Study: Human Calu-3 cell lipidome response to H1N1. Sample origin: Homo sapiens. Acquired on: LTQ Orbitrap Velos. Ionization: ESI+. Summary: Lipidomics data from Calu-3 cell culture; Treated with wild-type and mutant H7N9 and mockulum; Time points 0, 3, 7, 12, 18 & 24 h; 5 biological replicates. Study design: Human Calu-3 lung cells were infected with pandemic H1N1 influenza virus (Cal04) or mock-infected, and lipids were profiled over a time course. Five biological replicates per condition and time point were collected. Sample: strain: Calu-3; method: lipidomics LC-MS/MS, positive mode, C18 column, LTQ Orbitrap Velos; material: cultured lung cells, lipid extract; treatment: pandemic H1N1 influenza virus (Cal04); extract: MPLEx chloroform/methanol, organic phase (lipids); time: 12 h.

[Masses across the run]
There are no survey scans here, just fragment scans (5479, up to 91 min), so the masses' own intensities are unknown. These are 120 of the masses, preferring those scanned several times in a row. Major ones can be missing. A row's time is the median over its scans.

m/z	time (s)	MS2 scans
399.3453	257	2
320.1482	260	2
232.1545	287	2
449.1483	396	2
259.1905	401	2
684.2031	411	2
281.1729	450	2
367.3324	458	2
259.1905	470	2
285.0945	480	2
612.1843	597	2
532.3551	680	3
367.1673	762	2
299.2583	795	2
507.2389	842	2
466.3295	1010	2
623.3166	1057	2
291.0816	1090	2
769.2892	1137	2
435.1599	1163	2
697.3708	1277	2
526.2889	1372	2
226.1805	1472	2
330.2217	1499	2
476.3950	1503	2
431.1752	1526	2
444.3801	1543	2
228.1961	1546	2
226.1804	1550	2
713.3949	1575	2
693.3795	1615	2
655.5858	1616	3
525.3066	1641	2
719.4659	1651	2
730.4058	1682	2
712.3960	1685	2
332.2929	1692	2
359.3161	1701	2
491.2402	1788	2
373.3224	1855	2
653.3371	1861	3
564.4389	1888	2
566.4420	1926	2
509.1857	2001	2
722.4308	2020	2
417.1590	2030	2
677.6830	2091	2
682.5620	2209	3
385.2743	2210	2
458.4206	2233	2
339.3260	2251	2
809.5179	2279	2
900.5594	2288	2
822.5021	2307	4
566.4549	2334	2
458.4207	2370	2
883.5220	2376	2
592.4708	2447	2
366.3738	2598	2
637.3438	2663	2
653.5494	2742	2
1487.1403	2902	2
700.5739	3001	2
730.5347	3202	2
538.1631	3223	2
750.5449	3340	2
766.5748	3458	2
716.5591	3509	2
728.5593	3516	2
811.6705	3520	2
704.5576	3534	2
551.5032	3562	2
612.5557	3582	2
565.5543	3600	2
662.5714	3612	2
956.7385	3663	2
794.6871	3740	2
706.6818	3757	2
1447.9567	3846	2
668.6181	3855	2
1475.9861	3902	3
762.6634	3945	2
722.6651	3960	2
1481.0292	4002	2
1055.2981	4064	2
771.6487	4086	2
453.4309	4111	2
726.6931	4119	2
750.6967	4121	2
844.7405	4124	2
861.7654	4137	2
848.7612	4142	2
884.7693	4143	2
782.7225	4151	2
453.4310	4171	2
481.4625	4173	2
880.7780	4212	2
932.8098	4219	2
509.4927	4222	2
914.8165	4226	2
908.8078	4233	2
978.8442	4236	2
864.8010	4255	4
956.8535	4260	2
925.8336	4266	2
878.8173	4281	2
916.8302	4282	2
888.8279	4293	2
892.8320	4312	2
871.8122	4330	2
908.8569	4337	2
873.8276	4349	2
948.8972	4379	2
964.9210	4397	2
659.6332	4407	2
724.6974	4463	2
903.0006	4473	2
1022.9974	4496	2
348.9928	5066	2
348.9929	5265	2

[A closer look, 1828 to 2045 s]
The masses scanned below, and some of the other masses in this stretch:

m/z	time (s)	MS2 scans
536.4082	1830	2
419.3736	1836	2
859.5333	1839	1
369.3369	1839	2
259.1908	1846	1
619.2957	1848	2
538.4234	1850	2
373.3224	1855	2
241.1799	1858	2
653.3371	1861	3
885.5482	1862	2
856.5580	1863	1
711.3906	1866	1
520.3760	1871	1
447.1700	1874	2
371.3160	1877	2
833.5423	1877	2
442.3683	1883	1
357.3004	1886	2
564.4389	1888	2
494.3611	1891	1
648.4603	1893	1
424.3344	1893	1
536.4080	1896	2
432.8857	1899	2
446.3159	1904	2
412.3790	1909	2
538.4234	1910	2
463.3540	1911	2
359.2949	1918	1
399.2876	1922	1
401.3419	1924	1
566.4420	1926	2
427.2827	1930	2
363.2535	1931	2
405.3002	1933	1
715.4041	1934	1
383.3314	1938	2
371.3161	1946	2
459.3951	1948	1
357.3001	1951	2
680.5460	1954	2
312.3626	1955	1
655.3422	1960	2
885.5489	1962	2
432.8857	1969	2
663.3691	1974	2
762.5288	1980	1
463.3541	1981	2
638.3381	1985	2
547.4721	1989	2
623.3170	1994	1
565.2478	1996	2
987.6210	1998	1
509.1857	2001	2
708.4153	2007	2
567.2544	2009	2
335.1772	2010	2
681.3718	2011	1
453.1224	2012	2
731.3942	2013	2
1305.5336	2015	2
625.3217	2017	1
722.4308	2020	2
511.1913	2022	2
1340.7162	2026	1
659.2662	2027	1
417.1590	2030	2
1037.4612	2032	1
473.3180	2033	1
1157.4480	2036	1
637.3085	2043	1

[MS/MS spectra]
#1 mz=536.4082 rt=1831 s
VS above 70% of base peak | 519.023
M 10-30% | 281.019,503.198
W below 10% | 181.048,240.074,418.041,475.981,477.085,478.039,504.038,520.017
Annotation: Ion formula C28H59NO6P+; adduct and structure open. A better scan would help confirm this.

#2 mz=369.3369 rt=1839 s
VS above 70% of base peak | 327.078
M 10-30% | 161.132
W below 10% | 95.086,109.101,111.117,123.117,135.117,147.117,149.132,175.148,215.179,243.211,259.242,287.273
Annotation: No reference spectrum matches. No formula scored well. Low-mass fragments fit 161.132 C12H17+, 149.132 C11H17+, 147.117 C11H15+, 135.117 C10H15+, 109.101 C8H13+, 95.086 C7H11+.

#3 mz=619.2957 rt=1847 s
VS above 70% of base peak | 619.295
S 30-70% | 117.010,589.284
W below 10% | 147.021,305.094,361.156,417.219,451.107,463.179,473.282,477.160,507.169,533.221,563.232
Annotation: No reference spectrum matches. No formula scored well. Mass differences fit CH2O to 589.284, C4H8 to 563.232.

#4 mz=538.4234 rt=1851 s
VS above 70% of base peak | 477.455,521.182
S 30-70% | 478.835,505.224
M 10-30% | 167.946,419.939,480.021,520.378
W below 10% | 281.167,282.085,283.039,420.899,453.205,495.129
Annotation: Ion formula C28H61NO6P+; adduct and structure open. A better scan would help confirm this.

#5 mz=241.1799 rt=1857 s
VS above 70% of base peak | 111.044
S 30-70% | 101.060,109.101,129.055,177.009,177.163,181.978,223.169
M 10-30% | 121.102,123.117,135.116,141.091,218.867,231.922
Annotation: Ion formula probably C14H25O3+.
Peak formulas, by exact mass: 223.169 C14H23O2+ (H2O lost) | 177.163 C13H21+ (CH2O2 + H2O lost) | 141.091 C8H13O2+ | 135.116 C10H15+ | 129.055 C6H9O3+ | 123.117 C9H15+ | 121.102 C9H13+ | 111.044 C6H7O2+ | 109.101 C8H13+ | 101.060 C5H9O2+

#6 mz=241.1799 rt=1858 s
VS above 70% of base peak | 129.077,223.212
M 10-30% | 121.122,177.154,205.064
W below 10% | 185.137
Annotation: Ion formula probably C14H25O3+. A better scan would help confirm this. Some main peaks are unassigned, so the spectrum may be mixed.

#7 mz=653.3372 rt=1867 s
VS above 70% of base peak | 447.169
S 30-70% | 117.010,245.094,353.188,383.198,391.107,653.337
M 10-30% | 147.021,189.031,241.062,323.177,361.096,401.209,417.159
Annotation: Ion formula probably C34H55O8P2+.
Peak formulas, by exact mass: 653.337 precursor | 447.169 C20H33O7P2+ | 417.159 C19H31O6P2+ | 391.107 C16H25O7P2+ | 383.198 C20H32O5P+ | 361.096 C15H23O6P2+ | 353.188 C19H30O4P+ | 323.177 C18H28O3P+ | 245.094 C11H18O4P+ | 241.062 C11H14O4P+ | 189.031 C7H10O4P+ | 147.021 C5H8O3P+

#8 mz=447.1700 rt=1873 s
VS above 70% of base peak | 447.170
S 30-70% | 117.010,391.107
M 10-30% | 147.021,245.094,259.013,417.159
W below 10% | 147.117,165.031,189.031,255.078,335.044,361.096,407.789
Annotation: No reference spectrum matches. No formula scored well. Mass differences fit CH2O to 417.159, C4H8 to 391.107. Low-mass fragments fit 147.117 C11H15+.

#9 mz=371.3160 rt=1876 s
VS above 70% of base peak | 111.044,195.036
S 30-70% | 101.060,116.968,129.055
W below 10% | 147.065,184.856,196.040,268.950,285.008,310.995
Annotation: Ion formula C22H43O4+; adduct and structure open. Class: Fatty Acyls.
Peak formulas, by exact mass: 147.065 C6H11O4+ | 129.055 C6H9O3+ | 111.044 C6H7O2+ | 101.060 C5H9O2+

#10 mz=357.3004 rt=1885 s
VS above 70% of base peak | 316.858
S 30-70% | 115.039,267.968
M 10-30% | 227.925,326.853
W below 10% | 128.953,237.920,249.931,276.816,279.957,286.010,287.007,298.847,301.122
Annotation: Ion formula probably C21H41O4+. Some main peaks are unassigned, so the spectrum may be mixed.

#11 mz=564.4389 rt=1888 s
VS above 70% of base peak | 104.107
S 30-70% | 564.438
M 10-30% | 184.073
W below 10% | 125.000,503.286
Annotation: Ion C30H63NO6P+, likely [M+H]+ of C30H62NO6P; structure open. Class: Glycerophospholipids.
Peak formulas, by exact mass: 564.438 precursor | 184.073 C5H15NO4P+ | 125.000 C2H6O4P+ | 104.107 C5H14NO+

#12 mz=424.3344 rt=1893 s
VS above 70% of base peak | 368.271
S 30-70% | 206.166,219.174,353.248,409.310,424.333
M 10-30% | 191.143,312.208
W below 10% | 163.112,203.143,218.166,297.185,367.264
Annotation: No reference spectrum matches. Tentative formulas, best first: C27H42N3O+ 0.15; C25H47NO2P+ 0.13. Mass differences fit C4H8 to 368.271.

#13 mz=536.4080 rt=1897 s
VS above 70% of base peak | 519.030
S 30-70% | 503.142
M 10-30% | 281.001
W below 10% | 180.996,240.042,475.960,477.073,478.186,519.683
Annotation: Ion formula C28H59NO6P+; adduct and structure open. A better scan would help confirm this. Some main peaks are unassigned, so the spectrum may be mixed.

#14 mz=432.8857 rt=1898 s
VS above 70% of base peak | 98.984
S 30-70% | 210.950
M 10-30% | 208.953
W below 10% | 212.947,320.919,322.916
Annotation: Likely inorganic or metal-containing ion.

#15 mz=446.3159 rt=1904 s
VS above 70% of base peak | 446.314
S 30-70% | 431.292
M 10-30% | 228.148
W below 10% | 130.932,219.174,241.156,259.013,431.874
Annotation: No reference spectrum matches. Tentative formulas, best first: C29H40N3O+ 0.59. Top candidate: [M+H]+ of C29H39N3O. Under C29H40N3O+: fragment formulas: 228.148 C14H18N3+, 219.174 C15H23O+.

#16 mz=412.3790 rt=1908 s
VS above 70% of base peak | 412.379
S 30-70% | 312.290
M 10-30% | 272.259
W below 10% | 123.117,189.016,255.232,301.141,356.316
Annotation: Ion C25H50NO3+, likely [M+H]+ of C25H49NO3; structure open. Class: Fatty Acyls.
Peak formulas, by exact mass: 412.379 precursor | 356.316 C21H42NO3+ (C4H8 lost) | 312.290 C19H38NO2+ | 272.259 C16H34NO2+ | 255.232 C16H31O2+
Structure candidates for C25H49NO3 [M+H]+, most likely first: CCCCCCCCCCCCCC(=O)OCCN1C(C)(C)CC(O)CC1(C)C (in silico): 0.18 | not listed: 0.82

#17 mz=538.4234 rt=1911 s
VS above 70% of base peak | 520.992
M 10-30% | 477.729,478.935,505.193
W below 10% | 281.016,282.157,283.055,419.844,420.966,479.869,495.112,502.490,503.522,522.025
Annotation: Ion formula probably C28H61NO6P+. Some main peaks are unassigned, so the spectrum may be mixed.

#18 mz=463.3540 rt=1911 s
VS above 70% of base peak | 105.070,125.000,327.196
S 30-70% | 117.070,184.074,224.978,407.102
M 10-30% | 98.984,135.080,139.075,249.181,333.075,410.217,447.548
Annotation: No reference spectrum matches. No formula scored well. Low-mass fragments fit 117.070 C9H9+, 105.070 C8H9+.

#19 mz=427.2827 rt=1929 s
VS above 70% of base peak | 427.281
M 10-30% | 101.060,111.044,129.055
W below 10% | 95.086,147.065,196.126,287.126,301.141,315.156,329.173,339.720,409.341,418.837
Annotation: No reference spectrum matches. Tentative formulas, best first: C20H44O7P+ 0.39; C27H39O4+ 0.32; C25H40NaO4+ 0.09. Low-mass fragments fit 129.055 C6H9O3+, 95.086 C7H11+.

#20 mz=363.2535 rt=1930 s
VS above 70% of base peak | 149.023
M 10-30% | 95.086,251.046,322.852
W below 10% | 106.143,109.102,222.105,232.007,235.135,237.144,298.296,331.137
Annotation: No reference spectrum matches. Tentative formulas, best first: C22H35O4+ 0.34. Low-mass fragments fit 109.102 C8H13+, 95.086 C7H11+.

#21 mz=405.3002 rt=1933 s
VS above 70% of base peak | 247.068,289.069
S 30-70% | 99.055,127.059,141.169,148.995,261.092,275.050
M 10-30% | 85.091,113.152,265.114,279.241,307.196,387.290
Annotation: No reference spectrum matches. No formula scored well. Mass differences fit H2O to 387.290. Low-mass fragments fit 99.055 C4H7N2O+.

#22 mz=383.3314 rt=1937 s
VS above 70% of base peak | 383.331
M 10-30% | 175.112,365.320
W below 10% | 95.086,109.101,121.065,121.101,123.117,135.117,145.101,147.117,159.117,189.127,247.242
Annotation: Ion formula C27H43O+; adduct and structure open.
Peak formulas, by exact mass: 383.331 precursor | 365.320 C27H41+ (H2O lost) | 247.242 C18H31+ | 189.127 C13H17O+ | 175.112 C12H15O+ | 159.117 C12H15+ | 147.117 C11H15+ | 145.101 C11H13+ | 135.117 C10H15+ | 123.117 C9H15+ | 121.101 C9H13+ | 121.065 C8H9O+ | 109.101 C8H13+ | 95.086 C7H11+

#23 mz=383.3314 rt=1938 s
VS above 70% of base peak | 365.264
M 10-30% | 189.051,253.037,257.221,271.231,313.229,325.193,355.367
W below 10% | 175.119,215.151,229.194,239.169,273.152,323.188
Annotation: Ion formula C27H43O+; adduct and structure open. A better scan would help confirm this. Some main peaks are unassigned, so the spectrum may be mixed.

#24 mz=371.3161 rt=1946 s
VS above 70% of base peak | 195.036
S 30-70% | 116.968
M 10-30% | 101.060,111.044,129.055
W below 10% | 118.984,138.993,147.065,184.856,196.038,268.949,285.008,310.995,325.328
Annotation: Ion formula C22H43O4+; adduct and structure open. Some main peaks are unassigned, so the spectrum may be mixed.

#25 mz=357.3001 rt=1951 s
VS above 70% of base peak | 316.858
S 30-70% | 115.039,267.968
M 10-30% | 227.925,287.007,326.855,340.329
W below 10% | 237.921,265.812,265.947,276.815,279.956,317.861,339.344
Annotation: Ion formula probably C21H41O4+. Some main peaks are unassigned, so the spectrum may be mixed.

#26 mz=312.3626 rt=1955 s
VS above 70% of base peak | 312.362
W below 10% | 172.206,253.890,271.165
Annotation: Ion formula C21H46N+; adduct and structure open.

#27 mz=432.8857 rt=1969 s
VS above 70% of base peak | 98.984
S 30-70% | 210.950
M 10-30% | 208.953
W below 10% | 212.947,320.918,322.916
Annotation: Likely inorganic or metal-containing ion.

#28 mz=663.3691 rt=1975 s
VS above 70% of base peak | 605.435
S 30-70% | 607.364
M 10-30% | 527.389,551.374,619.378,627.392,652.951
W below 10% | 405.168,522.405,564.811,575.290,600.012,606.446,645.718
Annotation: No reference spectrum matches. No formula scored well. Mass differences fit HCl to 627.392, CO2 to 619.378.

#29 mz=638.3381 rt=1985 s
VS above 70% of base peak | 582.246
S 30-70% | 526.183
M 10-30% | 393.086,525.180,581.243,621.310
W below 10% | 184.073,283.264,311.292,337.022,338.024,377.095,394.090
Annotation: Ion formula probably C33H54NO7P2+. This ion alone may not settle the call. Some main peaks are unassigned, so the spectrum may be mixed.

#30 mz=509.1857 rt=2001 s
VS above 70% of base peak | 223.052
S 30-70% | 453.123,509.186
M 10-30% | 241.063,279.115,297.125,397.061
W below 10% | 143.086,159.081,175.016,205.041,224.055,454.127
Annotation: Likely metal adduct ion.

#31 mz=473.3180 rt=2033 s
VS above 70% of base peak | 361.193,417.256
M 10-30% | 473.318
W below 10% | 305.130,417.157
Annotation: Ion C29H46O3P+, likely [M+H]+ of C29H45O3P; structure open. Class: Benzene and substituted derivatives.
Peak formulas, by exact mass: 473.318 precursor | 417.256 C25H38O3P+ (C4H8 lost) | 361.193 C21H30O3P+ | 305.130 C17H22O3P+

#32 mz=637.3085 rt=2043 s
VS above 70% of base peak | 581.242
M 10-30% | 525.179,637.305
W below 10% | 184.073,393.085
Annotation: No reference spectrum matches. Tentative formulas, best first: C29H49O15+ 0.47.

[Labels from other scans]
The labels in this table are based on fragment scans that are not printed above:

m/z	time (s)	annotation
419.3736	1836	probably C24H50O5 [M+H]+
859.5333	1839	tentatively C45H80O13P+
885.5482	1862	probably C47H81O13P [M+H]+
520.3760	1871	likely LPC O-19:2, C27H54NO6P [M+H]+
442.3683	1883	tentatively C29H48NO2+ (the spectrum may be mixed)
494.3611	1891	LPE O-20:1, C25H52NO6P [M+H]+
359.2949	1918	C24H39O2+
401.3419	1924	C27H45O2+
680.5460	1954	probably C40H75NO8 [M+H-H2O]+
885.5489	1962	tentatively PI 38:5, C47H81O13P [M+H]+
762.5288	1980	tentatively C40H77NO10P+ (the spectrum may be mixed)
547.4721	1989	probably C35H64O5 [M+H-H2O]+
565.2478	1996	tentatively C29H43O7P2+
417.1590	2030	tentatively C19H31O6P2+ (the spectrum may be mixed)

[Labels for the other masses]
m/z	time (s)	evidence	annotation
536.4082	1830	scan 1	probably C28H59NO6P+
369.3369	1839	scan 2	no label
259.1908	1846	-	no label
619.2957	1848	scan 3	no label
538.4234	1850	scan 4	probably C28H61NO6P+
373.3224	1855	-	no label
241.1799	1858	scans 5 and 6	tentatively C14H25O3+
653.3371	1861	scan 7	tentatively C34H55O8P2+
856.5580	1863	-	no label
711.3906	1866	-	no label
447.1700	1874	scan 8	no label
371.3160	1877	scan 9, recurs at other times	C22H43O4+ (perhaps background, or a peak's tail)
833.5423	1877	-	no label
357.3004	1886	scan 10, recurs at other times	tentatively C21H41O4+ (the spectrum may be mixed) (perhaps background, or a peak's tail)
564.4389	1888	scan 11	probably C30H62NO6P [M+H]+
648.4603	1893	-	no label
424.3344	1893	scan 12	no label
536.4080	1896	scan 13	probably C28H59NO6P+ (the spectrum may be mixed)
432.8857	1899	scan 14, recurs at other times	probably an inorganic or metal-containing ion (perhaps background, or a peak's tail)
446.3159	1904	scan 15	no label
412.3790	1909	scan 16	probably C25H49NO3 [M+H]+
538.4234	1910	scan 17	tentatively C28H61NO6P+ (the spectrum may be mixed)
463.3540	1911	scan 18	no label
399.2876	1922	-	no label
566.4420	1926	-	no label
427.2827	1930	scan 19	no label
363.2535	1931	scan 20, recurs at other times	no label (perhaps background, or a peak's tail)
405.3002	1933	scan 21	no label
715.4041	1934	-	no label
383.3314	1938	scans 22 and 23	C27H43O+
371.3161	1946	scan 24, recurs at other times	probably C22H43O4+ (the spectrum may be mixed) (perhaps background, or a peak's tail)
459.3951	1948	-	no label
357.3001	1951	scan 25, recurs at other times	tentatively C21H41O4+ (the spectrum may be mixed) (perhaps background, or a peak's tail)
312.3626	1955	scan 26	probably C21H46N+
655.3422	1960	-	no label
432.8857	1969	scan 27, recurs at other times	probably an inorganic or metal-containing ion (perhaps background, or a peak's tail)
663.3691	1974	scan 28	no label
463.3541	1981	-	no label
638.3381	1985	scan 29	tentatively C33H54NO7P2+ (the spectrum may be mixed)
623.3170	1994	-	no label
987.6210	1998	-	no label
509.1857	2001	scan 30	probably a metal adduct ion
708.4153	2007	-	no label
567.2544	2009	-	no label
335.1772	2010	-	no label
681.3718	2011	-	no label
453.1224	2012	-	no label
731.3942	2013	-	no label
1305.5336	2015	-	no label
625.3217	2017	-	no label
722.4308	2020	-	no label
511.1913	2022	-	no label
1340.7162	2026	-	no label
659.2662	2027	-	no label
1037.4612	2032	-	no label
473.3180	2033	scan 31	probably C29H45O3P [M+H]+
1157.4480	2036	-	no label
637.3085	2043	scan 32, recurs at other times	no label (perhaps background, or a peak's tail)